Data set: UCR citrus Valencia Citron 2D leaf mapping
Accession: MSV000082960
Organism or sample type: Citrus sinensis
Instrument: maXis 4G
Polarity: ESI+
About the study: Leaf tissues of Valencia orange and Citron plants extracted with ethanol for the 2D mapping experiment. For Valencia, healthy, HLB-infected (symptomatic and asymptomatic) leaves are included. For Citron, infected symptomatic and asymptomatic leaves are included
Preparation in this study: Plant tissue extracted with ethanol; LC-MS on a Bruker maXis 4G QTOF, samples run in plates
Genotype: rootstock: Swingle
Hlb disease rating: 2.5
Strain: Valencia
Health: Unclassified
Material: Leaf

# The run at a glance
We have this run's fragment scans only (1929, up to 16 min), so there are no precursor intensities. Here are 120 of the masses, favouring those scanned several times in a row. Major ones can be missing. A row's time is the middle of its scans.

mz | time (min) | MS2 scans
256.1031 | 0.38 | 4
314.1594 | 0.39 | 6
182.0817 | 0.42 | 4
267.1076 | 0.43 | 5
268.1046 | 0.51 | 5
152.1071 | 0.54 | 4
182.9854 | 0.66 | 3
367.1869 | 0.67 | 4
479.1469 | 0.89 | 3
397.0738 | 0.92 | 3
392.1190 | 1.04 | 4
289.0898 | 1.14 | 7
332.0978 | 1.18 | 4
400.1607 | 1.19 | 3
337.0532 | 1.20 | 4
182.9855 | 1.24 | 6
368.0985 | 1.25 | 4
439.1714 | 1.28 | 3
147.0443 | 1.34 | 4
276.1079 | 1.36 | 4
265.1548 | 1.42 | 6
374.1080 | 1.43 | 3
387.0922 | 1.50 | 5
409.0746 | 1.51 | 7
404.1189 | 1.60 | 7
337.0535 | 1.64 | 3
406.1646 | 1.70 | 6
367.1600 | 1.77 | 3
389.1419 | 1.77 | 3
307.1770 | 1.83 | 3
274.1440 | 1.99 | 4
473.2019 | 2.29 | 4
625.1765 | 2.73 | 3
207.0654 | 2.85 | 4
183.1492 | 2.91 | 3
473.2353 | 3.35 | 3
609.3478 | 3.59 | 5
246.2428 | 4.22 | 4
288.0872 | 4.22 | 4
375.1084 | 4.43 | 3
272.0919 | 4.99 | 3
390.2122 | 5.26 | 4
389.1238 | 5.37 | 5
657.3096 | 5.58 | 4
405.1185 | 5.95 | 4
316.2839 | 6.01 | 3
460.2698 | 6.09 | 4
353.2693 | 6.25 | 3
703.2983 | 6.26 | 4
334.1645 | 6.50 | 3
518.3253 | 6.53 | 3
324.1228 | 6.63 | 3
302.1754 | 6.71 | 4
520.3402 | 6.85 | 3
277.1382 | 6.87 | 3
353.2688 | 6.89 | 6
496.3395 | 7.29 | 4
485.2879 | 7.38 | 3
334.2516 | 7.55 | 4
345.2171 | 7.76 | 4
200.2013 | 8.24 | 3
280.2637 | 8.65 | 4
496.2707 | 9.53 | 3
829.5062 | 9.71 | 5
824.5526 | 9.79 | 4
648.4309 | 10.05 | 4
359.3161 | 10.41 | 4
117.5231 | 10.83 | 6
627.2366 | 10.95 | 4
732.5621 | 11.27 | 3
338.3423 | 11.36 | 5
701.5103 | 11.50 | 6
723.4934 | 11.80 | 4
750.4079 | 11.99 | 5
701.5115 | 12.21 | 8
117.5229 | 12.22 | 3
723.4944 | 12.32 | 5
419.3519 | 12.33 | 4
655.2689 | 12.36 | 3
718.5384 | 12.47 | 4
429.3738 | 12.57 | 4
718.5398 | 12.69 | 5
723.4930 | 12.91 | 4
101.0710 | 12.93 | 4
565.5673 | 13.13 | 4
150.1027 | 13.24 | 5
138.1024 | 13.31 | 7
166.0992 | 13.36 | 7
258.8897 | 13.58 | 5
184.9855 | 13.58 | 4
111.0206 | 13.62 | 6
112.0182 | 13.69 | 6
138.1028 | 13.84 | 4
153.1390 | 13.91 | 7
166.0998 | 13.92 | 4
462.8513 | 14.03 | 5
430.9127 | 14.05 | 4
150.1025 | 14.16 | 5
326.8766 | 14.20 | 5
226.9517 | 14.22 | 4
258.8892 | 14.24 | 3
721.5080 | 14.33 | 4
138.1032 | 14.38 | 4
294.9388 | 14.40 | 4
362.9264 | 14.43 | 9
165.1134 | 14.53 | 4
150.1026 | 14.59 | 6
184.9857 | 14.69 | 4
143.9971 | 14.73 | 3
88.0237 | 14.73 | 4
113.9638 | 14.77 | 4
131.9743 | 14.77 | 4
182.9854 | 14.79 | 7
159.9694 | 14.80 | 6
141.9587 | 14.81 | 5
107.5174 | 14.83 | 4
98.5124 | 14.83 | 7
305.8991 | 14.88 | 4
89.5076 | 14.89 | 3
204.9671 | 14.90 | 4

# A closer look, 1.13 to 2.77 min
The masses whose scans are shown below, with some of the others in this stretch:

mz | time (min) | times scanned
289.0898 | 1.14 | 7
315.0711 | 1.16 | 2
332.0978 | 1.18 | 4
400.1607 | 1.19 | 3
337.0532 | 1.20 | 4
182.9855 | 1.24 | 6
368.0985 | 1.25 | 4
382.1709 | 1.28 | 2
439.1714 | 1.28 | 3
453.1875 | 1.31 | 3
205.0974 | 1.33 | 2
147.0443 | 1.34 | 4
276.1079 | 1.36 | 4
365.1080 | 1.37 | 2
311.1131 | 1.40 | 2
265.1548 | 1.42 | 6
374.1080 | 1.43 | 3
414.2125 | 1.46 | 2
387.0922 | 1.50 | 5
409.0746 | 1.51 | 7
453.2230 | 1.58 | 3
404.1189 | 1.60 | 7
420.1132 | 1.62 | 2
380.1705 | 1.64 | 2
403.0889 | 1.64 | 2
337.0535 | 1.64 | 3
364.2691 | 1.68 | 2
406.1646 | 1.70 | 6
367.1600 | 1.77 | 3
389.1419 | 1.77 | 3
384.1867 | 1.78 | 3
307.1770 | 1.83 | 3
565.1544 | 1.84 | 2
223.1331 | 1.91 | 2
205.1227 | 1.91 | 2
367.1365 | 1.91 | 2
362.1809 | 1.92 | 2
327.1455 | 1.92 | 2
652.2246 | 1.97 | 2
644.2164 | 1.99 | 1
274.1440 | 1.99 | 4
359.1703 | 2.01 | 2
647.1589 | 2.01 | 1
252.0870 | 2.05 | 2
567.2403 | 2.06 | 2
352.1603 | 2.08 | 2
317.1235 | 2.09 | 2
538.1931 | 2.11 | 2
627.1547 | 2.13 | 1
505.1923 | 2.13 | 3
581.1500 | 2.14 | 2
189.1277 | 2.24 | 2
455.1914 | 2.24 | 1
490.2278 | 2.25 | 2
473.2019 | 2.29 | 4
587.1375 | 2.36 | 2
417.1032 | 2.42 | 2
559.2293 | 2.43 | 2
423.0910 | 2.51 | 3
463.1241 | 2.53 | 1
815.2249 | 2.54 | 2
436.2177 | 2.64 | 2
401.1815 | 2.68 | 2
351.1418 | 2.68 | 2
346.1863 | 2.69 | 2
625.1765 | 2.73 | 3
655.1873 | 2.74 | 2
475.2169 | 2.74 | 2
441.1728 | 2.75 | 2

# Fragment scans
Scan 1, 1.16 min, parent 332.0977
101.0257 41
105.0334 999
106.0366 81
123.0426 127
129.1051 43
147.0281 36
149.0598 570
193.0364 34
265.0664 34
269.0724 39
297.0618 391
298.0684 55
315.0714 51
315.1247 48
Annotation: C13H18NO9+; most likely C13H14O9 as [M+NH4]+. No structure assigned.
Chance of each structure for C13H14O9 [M+NH4]+:
- 50% 2-benzoyloxy-3,4,5-trihydroxyhexanedioic acid, O=C(OC(C(=O)O)C(O)C(O)C(O)C(=O)O)c1ccccc1
- 4% O=C(OC(C(O)C(=O)O)C(O)C(O)C(=O)O)c1ccccc1 (in silico)
- 46% not listed
Peaks:
- 105.0334 C7H5O+
- 149.0598 C9H9O2+
- 297.0618 C13H13O8+ (loss of H2O + NH3)
- 315.0714 C13H15O9+ (loss of NH3)

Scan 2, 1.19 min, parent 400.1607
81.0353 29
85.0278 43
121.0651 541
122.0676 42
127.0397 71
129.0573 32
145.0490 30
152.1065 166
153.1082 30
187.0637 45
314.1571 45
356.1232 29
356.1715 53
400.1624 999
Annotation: C18H26NO9+; most likely C18H25NO9 as [M+H]+. No structure assigned. Likely class: Organooxygen compounds.
Chance of each structure for C18H25NO9 [M+H]+:
- 22% CNCCc1ccc(OC2OC(COC(=O)CC(=O)O)C(O)C(O)C2O)cc1 (in silico)
- 78% not listed
Peaks:
- 85.0278 C4H5O2+
- 121.0651 C8H9O+
- 127.0397 C6H7O3+
- 145.0490 C6H9O4+
- 152.1065 C9H14NO+
- 356.1715 C17H26NO7+ (loss of CO2)
- 400.1624 C18H26NO9+ precursor

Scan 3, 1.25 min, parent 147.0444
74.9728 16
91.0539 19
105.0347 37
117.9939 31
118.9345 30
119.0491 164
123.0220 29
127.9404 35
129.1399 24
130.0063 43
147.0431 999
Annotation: Composition C9H7O2+; not identified further.
Peaks:
- 91.0539 C7H7+ (loss of C2O2)
- 105.0347 C7H5O+ (loss of C2H2O)
- 119.0491 C8H7O+ (loss of CO)
- 147.0431 C9H7O2+ precursor

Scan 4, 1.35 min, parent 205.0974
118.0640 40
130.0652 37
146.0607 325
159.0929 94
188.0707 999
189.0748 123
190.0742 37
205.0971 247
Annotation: Neutral formula C11H12N2O2 ([M+H]+); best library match Tryptophan, SMILES NC(Cc1c[nH]c2ccccc12)C(=O)O. Alternative with the same formula: O=C(O)CNCc1c[nH]c2ccccc12. Class: Indoles and derivatives.
Peaks:
- 146.0607 C9H8NO+ (loss of C2H5NO)
- 159.0929 C10H11N2+ (loss of CH2O2)
- 188.0707 C11H10NO2+ (loss of NH3)
- 205.0971 C11H13N2O2+ precursor

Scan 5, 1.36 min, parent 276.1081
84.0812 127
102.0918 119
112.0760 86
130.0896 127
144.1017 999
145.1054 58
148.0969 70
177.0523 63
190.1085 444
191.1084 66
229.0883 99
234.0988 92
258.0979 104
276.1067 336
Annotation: C11H18NO7+; most likely C11H17NO7 as [M+H]+. No structure assigned. Likely class: Carboxylic acids and derivatives.
Peaks:
- 84.0812 C5H10N+
- 102.0918 C5H12NO+
- 112.0760 C6H10NO+
- 144.1017 C7H14NO2+
- 148.0969 C6H14NO3+
- 190.1085 C8H16NO4+ (loss of C3H2O3)
- 234.0988 C9H16NO6+ (loss of C2H2O)
- 258.0979 C11H16NO6+ (loss of H2O)
- 276.1067 C11H18NO7+ precursor

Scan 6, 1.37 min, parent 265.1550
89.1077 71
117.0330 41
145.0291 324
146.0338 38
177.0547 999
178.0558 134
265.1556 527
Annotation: [M+H]+, C14H20N2O3, c1cc(O)c(OC)cc1C=CC(=O)NCCCCN, Feruloylputrescine [level 2]. Belongs to Phenylpropanoids and polyketides > Cinnamic acids and derivatives.
Peaks:
- 89.1077 C4H13N2+
- 117.0330 C8H5O+
- 145.0291 C9H5O2+
- 177.0547 C10H9O3+ feruloyl acylium
- 265.1556 C14H21N2O3+ precursor

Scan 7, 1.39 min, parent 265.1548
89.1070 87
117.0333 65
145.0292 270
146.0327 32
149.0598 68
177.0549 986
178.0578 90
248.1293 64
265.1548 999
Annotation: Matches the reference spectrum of Feruloylputrescine. Formula C14H20N2O3, ion [M+H]+, structure COc1cc(C=CC(=O)NCCCCN)ccc1O. Belongs to Cinnamic acids and derivatives.
Peaks:
- 89.1070 C4H13N2+
- 117.0333 C8H5O+
- 145.0292 C9H5O2+
- 149.0598 C9H9O2+
- 177.0549 C10H9O3+ feruloyl acylium
- 248.1293 C14H18NO3+ (loss of NH3)
- 265.1548 C14H21N2O3+ precursor

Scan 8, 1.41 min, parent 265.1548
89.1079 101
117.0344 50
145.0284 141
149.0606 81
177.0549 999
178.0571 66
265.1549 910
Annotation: Putatively Feruloylputrescine (C14H20N2O3, [M+H]+): COc1cc(C=CC(=O)NCCCCN)ccc1O. (Phenylpropanoids and polyketides / Cinnamic acids and derivatives).
Peaks:
- 89.1079 C4H13N2+
- 117.0344 C8H5O+
- 145.0284 C9H5O2+
- 149.0606 C9H9O2+
- 177.0549 C10H9O3+ feruloyl acylium
- 265.1549 C14H21N2O3+ precursor

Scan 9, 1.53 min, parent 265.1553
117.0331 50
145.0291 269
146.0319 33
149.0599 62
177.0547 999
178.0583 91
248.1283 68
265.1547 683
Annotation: Level 2: Feruloylputrescine | C14H20N2O3 | [M+H]+ | COc1cc(C=CC(=O)NCCCCN)ccc1O. Belongs to Phenylpropanoids and polyketides / Cinnamic acids and derivatives.
Peaks:
- 117.0331 C8H5O+
- 145.0291 C9H5O2+
- 149.0599 C9H9O2+
- 177.0547 C10H9O3+ feruloyl acylium
- 248.1283 C14H18NO3+ (loss of NH3)
- 265.1547 C14H21N2O3+ precursor

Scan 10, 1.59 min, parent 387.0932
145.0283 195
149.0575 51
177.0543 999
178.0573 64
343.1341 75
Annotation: C16H19O11+; most likely C16H18O11 as [M+H]+. No structure assigned.
Peaks:
- 145.0283 C9H5O2+
- 177.0543 C10H9O3+

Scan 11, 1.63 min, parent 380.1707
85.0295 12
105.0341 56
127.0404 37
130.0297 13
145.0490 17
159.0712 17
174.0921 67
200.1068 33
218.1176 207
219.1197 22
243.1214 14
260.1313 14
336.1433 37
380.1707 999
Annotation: C19H26NO7+; most likely C19H25NO7 as [M+H]+. No structure assigned.
Peaks:
- 85.0295 C4H5O2+
- 105.0341 C7H5O+
- 145.0490 C6H9O4+
- 174.0921 C11H12NO+
- 200.1068 C13H14NO+
- 218.1176 C13H16NO2+
- 336.1433 C17H22NO6+ (loss of C2H4O)
- 380.1707 C19H26NO7+ precursor

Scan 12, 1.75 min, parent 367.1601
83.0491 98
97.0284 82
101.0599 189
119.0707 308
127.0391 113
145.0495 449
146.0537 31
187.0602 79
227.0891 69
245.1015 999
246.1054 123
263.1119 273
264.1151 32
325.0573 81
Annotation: C15H27O10+; most likely C15H26O10 as [M+H]+. No structure assigned. Likely class: Saccharolipids.
Peaks:
- 83.0491 C5H7O+
- 97.0284 C5H5O2+
- 101.0599 C5H9O2+
- 119.0707 C5H11O3+
- 127.0391 C6H7O3+
- 145.0495 C6H9O4+
- 187.0602 C8H11O5+
- 245.1015 C11H17O6+
- 263.1119 C11H19O7+

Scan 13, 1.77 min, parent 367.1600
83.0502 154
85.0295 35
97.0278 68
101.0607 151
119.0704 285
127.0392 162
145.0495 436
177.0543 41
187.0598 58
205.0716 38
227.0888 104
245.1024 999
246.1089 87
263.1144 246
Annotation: C15H27O10+; most likely C15H26O10 as [M+H]+. No structure assigned. Likely class: Saccharolipids.
Peaks:
- 83.0502 C5H7O+
- 97.0278 C5H5O2+
- 101.0607 C5H9O2+
- 119.0704 C5H11O3+
- 127.0392 C6H7O3+
- 145.0495 C6H9O4+
- 177.0543 C10H9O3+
- 187.0598 C8H11O5+
- 245.1024 C11H17O6+

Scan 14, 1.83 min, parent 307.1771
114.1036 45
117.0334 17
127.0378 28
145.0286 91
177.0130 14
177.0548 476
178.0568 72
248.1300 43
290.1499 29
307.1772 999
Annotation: Formula C15H22N4O3, ion [M+H]+. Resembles Feruloyl agmatine (COc1cc(C=CC(=O)NCCCCN=C(N)N)ccc1O) but not peak for peak; possibly an isomer. Belongs to Phenylpropanoids and polyketides / Cinnamic acids and derivatives.
Peaks:
- 114.1036 C5H12N3+
- 117.0334 C8H5O+
- 145.0286 C9H5O2+
- 177.0548 C10H9O3+
- 290.1499 C15H20N3O3+ (loss of NH3)
- 307.1772 C15H23N4O3+ precursor

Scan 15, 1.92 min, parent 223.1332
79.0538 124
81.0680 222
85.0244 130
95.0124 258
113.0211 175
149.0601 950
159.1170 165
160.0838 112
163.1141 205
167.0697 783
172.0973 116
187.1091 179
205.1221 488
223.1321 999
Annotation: Composition C13H19O3+; not identified further.
Peaks:
- 79.0538 C6H7+
- 95.0124 C5H3O2+
- 149.0601 C9H9O2+ (loss of C4H10O)
- 159.1170 C12H15+ (loss of CH2O2 + H2O)
- 167.0697 C9H11O3+ (loss of C4H8)
- 205.1221 C13H17O2+ (loss of H2O)
- 223.1321 C13H19O3+ precursor

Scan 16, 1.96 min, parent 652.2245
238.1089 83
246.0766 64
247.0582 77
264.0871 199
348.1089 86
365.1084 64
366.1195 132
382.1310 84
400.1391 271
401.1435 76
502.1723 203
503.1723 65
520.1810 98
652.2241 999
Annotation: C30H38NO15+; most likely C30H37NO15 as [M+H]+. No structure assigned.
Peaks:
- 238.1089 C12H16NO4+
- 246.0766 C13H12NO4+
- 264.0871 C13H14NO5+
- 348.1089 C17H18NO7+
- 365.1084 C14H21O11+
- 366.1195 C17H20NO8+
- 382.1310 C21H20NO6+
- 400.1391 C21H22NO7+
- 502.1723 C25H28NO10+
- 503.1723 C29H27O8+
- 520.1810 C25H30NO11+
- 652.2241 C30H38NO15+ precursor

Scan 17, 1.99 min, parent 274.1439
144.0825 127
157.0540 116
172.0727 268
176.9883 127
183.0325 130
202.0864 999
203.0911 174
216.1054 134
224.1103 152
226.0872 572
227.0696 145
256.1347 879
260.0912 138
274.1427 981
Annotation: Composition C16H20NO3+; not identified further.
Peaks:
- 202.0864 C12H12NO2+ (loss of C4H8O)
- 226.0872 C14H12NO2+
- 256.1347 C16H18NO2+ (loss of H2O)
- 274.1427 C16H20NO3+ precursor

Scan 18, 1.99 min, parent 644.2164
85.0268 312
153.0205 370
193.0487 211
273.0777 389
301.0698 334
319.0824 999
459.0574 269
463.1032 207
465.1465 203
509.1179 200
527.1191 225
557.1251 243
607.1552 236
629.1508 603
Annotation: Not annotated.

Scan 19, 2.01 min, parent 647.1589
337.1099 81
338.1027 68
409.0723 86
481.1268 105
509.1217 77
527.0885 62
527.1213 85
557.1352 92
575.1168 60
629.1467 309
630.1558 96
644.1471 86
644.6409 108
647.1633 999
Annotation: Composition C28H32NaO16+; not identified further.
Peaks:
- 337.1099 C11H22NaO10+
- 527.1213 C26H23O12+
- 629.1467 C28H30NaO15+ (loss of H2O)
- 630.1558 C28H31NaO15+•
- 647.1633 C28H32NaO16+ precursor

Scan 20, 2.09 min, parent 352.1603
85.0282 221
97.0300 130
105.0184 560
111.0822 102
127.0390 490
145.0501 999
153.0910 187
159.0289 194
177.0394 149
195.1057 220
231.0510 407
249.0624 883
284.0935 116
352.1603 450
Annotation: C14H26NO9+; most likely C14H22O9 as [M+NH4]+. No structure assigned.
Chance of each structure for C14H22O9 [M+NH4]+:
- 8% CC(C)=CCOC1OC(COC(=O)CC(=O)O)C(O)C(O)C1O (in silico)
- 3% C=CC(C)(C)OC1OC(COC(=O)CC(=O)O)C(O)C(O)C1O (in silico)
- 89% not listed
Peaks:
- 85.0282 C4H5O2+
- 105.0184 C3H5O4+
- 127.0390 C6H7O3+
- 145.0501 C6H9O4+
- 153.0910 C9H13O2+
- 159.0289 C6H7O5+
- 177.0394 C6H9O6+
- 352.1603 C14H26NO9+ precursor

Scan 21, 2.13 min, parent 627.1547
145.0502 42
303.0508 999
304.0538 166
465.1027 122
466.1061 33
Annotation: C27H31O17+; most likely C27H30O17 as [M+H]+. No structure assigned. Likely class: Flavonoids.
Chance of each structure for C27H30O17 [M+H]+:
- 24% q-Gal-glu, O=c1c(OC2OC(CO)C(O)C(O)C2O)c(-c2ccc(O)c(O)c2)oc2cc(OC3OC(CO)C(O)C(O)C3O)cc(O)c12
- 7% Quercetin 3-gentiobioside, O=c1c(OC2OC(COC3OC(CO)C(O)C(O)C3O)C(O)C(O)C2O)c(-c2ccc(O)c(O)c2)oc2cc(O)cc(O)c12
- 7% Quercetin 3-O-sophoroside, O=c1c(OC2OC(CO)C(O)C(O)C2OC2OC(CO)C(O)C(O)C2O)c(-c2ccc(O)c(O)c2)oc2cc(O)cc(O)c12
- 4% Quercetin-3,4'-O-di-beta-glucoside, O=c1c(OC2OC(CO)C(O)C(O)C2O)c(-c2ccc(OC3OC(CO)C(O)C(O)C3O)c(O)c2)oc2cc(O)cc(O)c12
- 4% Quercetin 3-beta-laminaribioside, O=c1c(OC2OC(CO)C(O)C(OC3OC(CO)C(O)C(O)C3O)C2O)c(-c2ccc(O)c(O)c2)oc2cc(O)cc(O)c12
- 54% not listed
Peaks:
- 145.0502 C6H9O4+
- 303.0508 C15H11O7+
- 465.1027 C21H21O12+

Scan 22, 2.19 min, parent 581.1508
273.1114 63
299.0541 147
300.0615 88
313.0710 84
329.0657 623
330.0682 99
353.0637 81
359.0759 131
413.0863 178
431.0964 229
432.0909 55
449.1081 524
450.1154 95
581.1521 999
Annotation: [M+H]+ of C26H28O15. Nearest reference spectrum 2''-O-beta-D-Xylopyranosylorientin, O=c1cc(-c2ccc(O)c(O)c2)oc2c(C3OC(CO)C(O)C(O)C3OC3OCC(O)C(O)C3O)c(O)cc(O)c12; the fit is partial, so an isomer is as likely. (Flavonoids).
Peaks:
- 313.0710 C17H13O6+
- 329.0657 C17H13O7+
- 359.0759 C18H15O8+
- 413.0863 C21H17O9+
- 431.0964 C21H19O10+
- 449.1081 C21H21O11+
- 450.1154 C21H22O11+•
- 581.1521 C26H29O15+ precursor

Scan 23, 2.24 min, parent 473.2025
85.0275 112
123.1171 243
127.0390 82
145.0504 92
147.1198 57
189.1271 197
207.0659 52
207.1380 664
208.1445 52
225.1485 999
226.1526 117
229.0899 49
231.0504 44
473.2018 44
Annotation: Composition C22H33O11+; not identified further.
Peaks:
- 123.1171 C9H15+
- 127.0390 C6H7O3+
- 145.0504 C6H9O4+
- 189.1271 C13H17O+
- 207.0659 C11H11O4+
- 207.1380 C13H19O2+
- 225.1485 C13H21O3+
- 231.0504 C9H11O7+
- 473.2018 C22H33O11+ precursor

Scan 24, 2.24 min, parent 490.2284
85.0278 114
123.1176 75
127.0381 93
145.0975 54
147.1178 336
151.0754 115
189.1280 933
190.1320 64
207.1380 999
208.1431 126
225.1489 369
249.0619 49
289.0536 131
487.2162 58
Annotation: C22H36NO11+; most likely C22H32O11 as [M+NH4]+. No structure assigned.
Peaks:
- 85.0278 C4H5O2+
- 123.1176 C9H15+
- 147.1178 C11H15+
- 151.0754 C9H11O2+
- 189.1280 C13H17O+
- 207.1380 C13H19O2+
- 225.1489 C13H21O3+
- 249.0619 C9H13O8+

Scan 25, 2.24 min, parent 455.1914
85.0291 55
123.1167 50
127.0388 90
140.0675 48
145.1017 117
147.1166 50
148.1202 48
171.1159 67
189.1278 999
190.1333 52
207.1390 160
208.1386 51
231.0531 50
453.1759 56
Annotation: Composition C22H31O10+; not identified further.
Peaks:
- 85.0291 C4H5O2+
- 123.1167 C9H15+
- 127.0388 C6H7O3+
- 145.1017 C11H13+
- 147.1166 C11H15+
- 189.1278 C13H17O+
- 207.1390 C13H19O2+

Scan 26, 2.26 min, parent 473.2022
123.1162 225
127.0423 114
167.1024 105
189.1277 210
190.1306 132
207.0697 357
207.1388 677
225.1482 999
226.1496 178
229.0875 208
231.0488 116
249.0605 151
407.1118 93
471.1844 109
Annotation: Comes out with scan 24, and the two masses fit one molecule, C22H32O11, as [M+NH4]+ there and [M+H]+ here. That would make the ion C22H33O11+.
Peaks:
- 123.1162 C9H15+
- 189.1277 C13H17O+
- 207.1388 C13H19O2+
- 225.1482 C13H21O3+
- 249.0605 C9H13O8+

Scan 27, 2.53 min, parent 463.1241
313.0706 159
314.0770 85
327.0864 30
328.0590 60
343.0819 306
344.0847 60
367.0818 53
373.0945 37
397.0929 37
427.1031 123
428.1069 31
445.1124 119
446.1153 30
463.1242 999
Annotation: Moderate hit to Scoparin, c1(O)cc(O)c(C2OC(CO)C(O)C(O)C2O)c2oc(-c3ccc(O)c(OC)c3)cc(=O)c12; C22H22O11 as [M+H]+. The formula is firmer than the structure. Alternative with the same formula: Isoscoparin (COc1cc(-c2cc(=O)c3c(O)c(C4OC(CO)C(O)C(O)C4O)c(O)cc3o2)ccc1O). Belongs to Phenylpropanoids and polyketides / Flavonoids.
Peaks:
- 313.0706 C17H13O6+
- 343.0819 C18H15O7+
- 367.0818 C20H15O7+
- 397.0929 C21H17O8+
- 427.1031 C22H19O9+ (loss of 2 H2O)
- 445.1124 C22H21O10+ (loss of H2O)
- 463.1242 C22H23O11+ precursor

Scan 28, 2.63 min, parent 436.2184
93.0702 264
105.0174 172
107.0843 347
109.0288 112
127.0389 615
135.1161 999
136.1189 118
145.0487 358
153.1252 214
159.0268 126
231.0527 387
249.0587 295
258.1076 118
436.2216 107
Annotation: Composition C19H34NO10+; not identified further. Likely class: Prenol lipids.
Peaks:
- 93.0702 C7H9+
- 109.0288 C6H5O2+
- 127.0389 C6H7O3+
- 135.1161 C10H15+
- 231.0527 C12H9NO4+•
- 436.2216 C19H34NO10+ precursor

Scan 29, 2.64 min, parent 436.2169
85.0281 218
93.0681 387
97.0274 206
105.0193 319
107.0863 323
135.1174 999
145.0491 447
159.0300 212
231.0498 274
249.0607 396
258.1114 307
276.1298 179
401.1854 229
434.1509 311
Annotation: C19H34NO10+; most likely C19H30O10 as [M+NH4]+. No structure assigned. Likely class: Prenol lipids.
Chance of each structure for C19H30O10 [M+NH4]+:
- 15% CC(C)C1=CC(OC2OC(COC(=O)CC(=O)O)C(O)C(O)C2O)C(C)(O)CC1
- 6% CC(C)C1=C(OC2OC(COC(=O)CC(=O)O)C(O)C(O)C2O)CC(C)(O)CC1
- 79% not listed
Peaks:
- 85.0281 C4H5O2+
- 105.0193 C3H5O4+
- 107.0863 C8H11+
- 135.1174 C10H15+
- 145.0491 C6H9O4+
- 159.0300 C6H7O5+
- 231.0498 C9H11O7+
- 249.0607 C9H13O8+
- 258.1114 C12H18O6+•

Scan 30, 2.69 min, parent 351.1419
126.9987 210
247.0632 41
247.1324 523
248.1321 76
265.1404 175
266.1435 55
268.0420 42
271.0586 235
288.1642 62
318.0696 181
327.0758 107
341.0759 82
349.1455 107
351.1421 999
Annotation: C16H24NaO7+; most likely C16H24O7 as [M+Na]+. No structure assigned.
Peaks:
- 247.1324 C15H19O3+
- 265.1404 C13H22NaO4+ (loss of C3H2O3)
- 351.1421 C16H24NaO7+ precursor

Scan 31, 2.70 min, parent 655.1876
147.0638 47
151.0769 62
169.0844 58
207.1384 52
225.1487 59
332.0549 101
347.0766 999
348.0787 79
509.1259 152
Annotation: Composition C29H35O17+; not identified further. Likely class: Flavonoids.
Peaks:
- 207.1384 C13H19O2+
- 225.1487 C13H21O3+
- 347.0766 C17H15O8+

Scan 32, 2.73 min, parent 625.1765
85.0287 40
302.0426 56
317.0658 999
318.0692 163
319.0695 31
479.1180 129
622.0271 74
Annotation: [M+H]+ of isorhamnetin-3-O-rutinoside (C28H32O16); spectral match. COc1cc(-c2oc3cc(O)cc(O)c3c(=O)c2OC2OC(COC3OC(C)C(O)C(O)C3O)C(O)C(O)C2O)ccc1O The spectrum does not separate it from Isorhamnetin 3-O-neohesperidoside (COc1cc(-c2oc3cc(O)cc(O)c3c(=O)c2OC2OC(CO)C(O)C(O)C2OC2OC(C)C(O)C(O)C2O)ccc1O). Compound class: Flavonoids.
Peaks:
- 85.0287 C4H5O2+
- 317.0658 C16H13O7+
- 479.1180 C22H23O12+

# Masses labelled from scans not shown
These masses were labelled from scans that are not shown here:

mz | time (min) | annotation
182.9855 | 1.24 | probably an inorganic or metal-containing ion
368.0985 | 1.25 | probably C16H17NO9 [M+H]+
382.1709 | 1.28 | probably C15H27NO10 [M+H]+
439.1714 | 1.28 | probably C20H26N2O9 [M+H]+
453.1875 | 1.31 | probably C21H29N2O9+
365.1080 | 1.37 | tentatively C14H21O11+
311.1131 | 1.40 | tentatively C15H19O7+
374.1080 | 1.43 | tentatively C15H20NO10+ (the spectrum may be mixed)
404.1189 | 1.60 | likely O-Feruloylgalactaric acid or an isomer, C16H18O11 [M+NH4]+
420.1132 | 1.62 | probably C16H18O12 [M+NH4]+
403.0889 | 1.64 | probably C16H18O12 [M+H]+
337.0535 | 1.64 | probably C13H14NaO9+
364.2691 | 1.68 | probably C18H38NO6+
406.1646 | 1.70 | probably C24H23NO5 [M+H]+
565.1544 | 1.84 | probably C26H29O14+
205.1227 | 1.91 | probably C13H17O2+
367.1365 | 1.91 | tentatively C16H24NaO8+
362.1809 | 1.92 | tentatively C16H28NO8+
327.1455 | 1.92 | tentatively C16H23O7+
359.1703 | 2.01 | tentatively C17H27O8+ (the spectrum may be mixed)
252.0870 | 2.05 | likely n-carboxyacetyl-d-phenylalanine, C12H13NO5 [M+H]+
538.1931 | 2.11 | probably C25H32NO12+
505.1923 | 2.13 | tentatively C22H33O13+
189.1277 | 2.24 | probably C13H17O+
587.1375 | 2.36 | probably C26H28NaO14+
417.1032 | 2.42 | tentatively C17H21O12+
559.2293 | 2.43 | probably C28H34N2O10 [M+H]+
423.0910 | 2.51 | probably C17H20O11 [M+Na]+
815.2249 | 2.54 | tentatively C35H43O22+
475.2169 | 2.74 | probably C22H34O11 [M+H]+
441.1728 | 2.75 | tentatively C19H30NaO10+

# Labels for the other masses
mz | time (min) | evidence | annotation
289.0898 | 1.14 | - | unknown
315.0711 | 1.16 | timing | probably [M+H]+ of the molecule that gives 332.0978 (C13H14O9)
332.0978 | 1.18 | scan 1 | probably C13H14O9 [M+NH4]+
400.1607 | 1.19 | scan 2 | probably C18H25NO9 [M+H]+
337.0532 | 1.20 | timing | probably [M+Na]+ of the molecule that gives 332.0978 (C13H14O9)
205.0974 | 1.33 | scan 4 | putatively Tryptophan or an isomer, C11H12N2O2 [M+H]+
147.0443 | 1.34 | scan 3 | C9H7O2+
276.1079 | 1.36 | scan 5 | probably C11H17NO7 [M+H]+
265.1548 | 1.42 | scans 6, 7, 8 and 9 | putatively Feruloylputrescine, C14H20N2O3 [M+H]+
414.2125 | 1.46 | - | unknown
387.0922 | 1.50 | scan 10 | probably C16H18O11 [M+H]+
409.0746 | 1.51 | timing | probably [M+Na]+ of the molecule that gives 387.0922 (C16H18O11)
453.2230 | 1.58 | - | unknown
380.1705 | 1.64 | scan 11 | probably C19H25NO7 [M+H]+
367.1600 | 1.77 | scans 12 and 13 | probably C15H26O10 [M+H]+
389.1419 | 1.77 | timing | probably [M+Na]+ of the molecule that gives 367.1600 (C15H26O10)
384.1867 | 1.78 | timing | probably [M+NH4]+ of the molecule that gives 367.1600 (C15H26O10)
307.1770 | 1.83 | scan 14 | tentatively Feruloyl agmatine or an isomer, C15H22N4O3 [M+H]+
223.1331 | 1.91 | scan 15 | C13H19O3+
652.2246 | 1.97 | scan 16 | probably C30H37NO15 [M+H]+
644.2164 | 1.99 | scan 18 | unknown
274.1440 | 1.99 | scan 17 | C16H20NO3+
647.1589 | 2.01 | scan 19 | C28H32NaO16+
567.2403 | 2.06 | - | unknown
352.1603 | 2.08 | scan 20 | probably C14H22O9 [M+NH4]+
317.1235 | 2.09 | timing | probably [M+H-H2O]+ of the molecule that gives 352.1603 (C14H22O9)
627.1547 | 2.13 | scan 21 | probably C27H30O17 [M+H]+
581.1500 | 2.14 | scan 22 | tentatively 2''-O-beta-D-Xylopyranosylorientin or an isomer, C26H28O15 [M+H]+
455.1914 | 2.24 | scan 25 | C22H31O10+
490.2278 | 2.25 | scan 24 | probably C22H32O11 [M+NH4]+
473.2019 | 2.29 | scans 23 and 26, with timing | probably [M+H]+ of the molecule that gives 490.2278 (C22H32O11)
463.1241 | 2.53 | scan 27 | tentatively Scoparin or an isomer, C22H22O11 [M+H]+
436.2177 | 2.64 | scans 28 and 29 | probably C19H30O10 [M+NH4]+
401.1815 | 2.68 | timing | probably [M+H-H2O]+ of the molecule that gives 436.2177 (C19H30O10)
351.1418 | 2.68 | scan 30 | probably C16H24O7 [M+Na]+
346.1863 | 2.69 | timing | probably [M+NH4]+ of the molecule that gives 351.1418 (C16H24O7)
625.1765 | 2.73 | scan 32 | putatively isorhamnetin-3-O-rutinoside or an isomer, C28H32O16 [M+H]+
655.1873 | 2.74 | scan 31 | C29H35O17+

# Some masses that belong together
- At 1.18 min, 3 masses probably come from one molecule, C13H14O9: 332.0978 [M+NH4]+, 315.0711 [M+H]+ and 337.0532 [M+Na]+.
- At 1.50 min, 2 masses probably come from one molecule, C16H18O11: 387.0922 [M+H]+ and 409.0746 [M+Na]+.
- At 1.77 min, 3 masses probably come from one molecule, C15H26O10: 367.1600 [M+H]+, 389.1419 [M+Na]+ and 384.1867 [M+NH4]+.
- At 2.08 min, 2 masses probably come from one molecule, C14H22O9: 352.1603 [M+NH4]+ and 317.1235 [M+H-H2O]+.
- At 2.25 min, 2 masses probably come from one molecule, C22H32O11: 490.2278 [M+NH4]+ and 473.2019 [M+H]+.
- At 2.64 min, 2 masses probably come from one molecule, C19H30O10: 436.2177 [M+NH4]+ and 401.1815 [M+H-H2O]+.
- At 2.68 min, 2 masses probably come from one molecule, C16H24O7: 351.1418 [M+Na]+ and 346.1863 [M+NH4]+.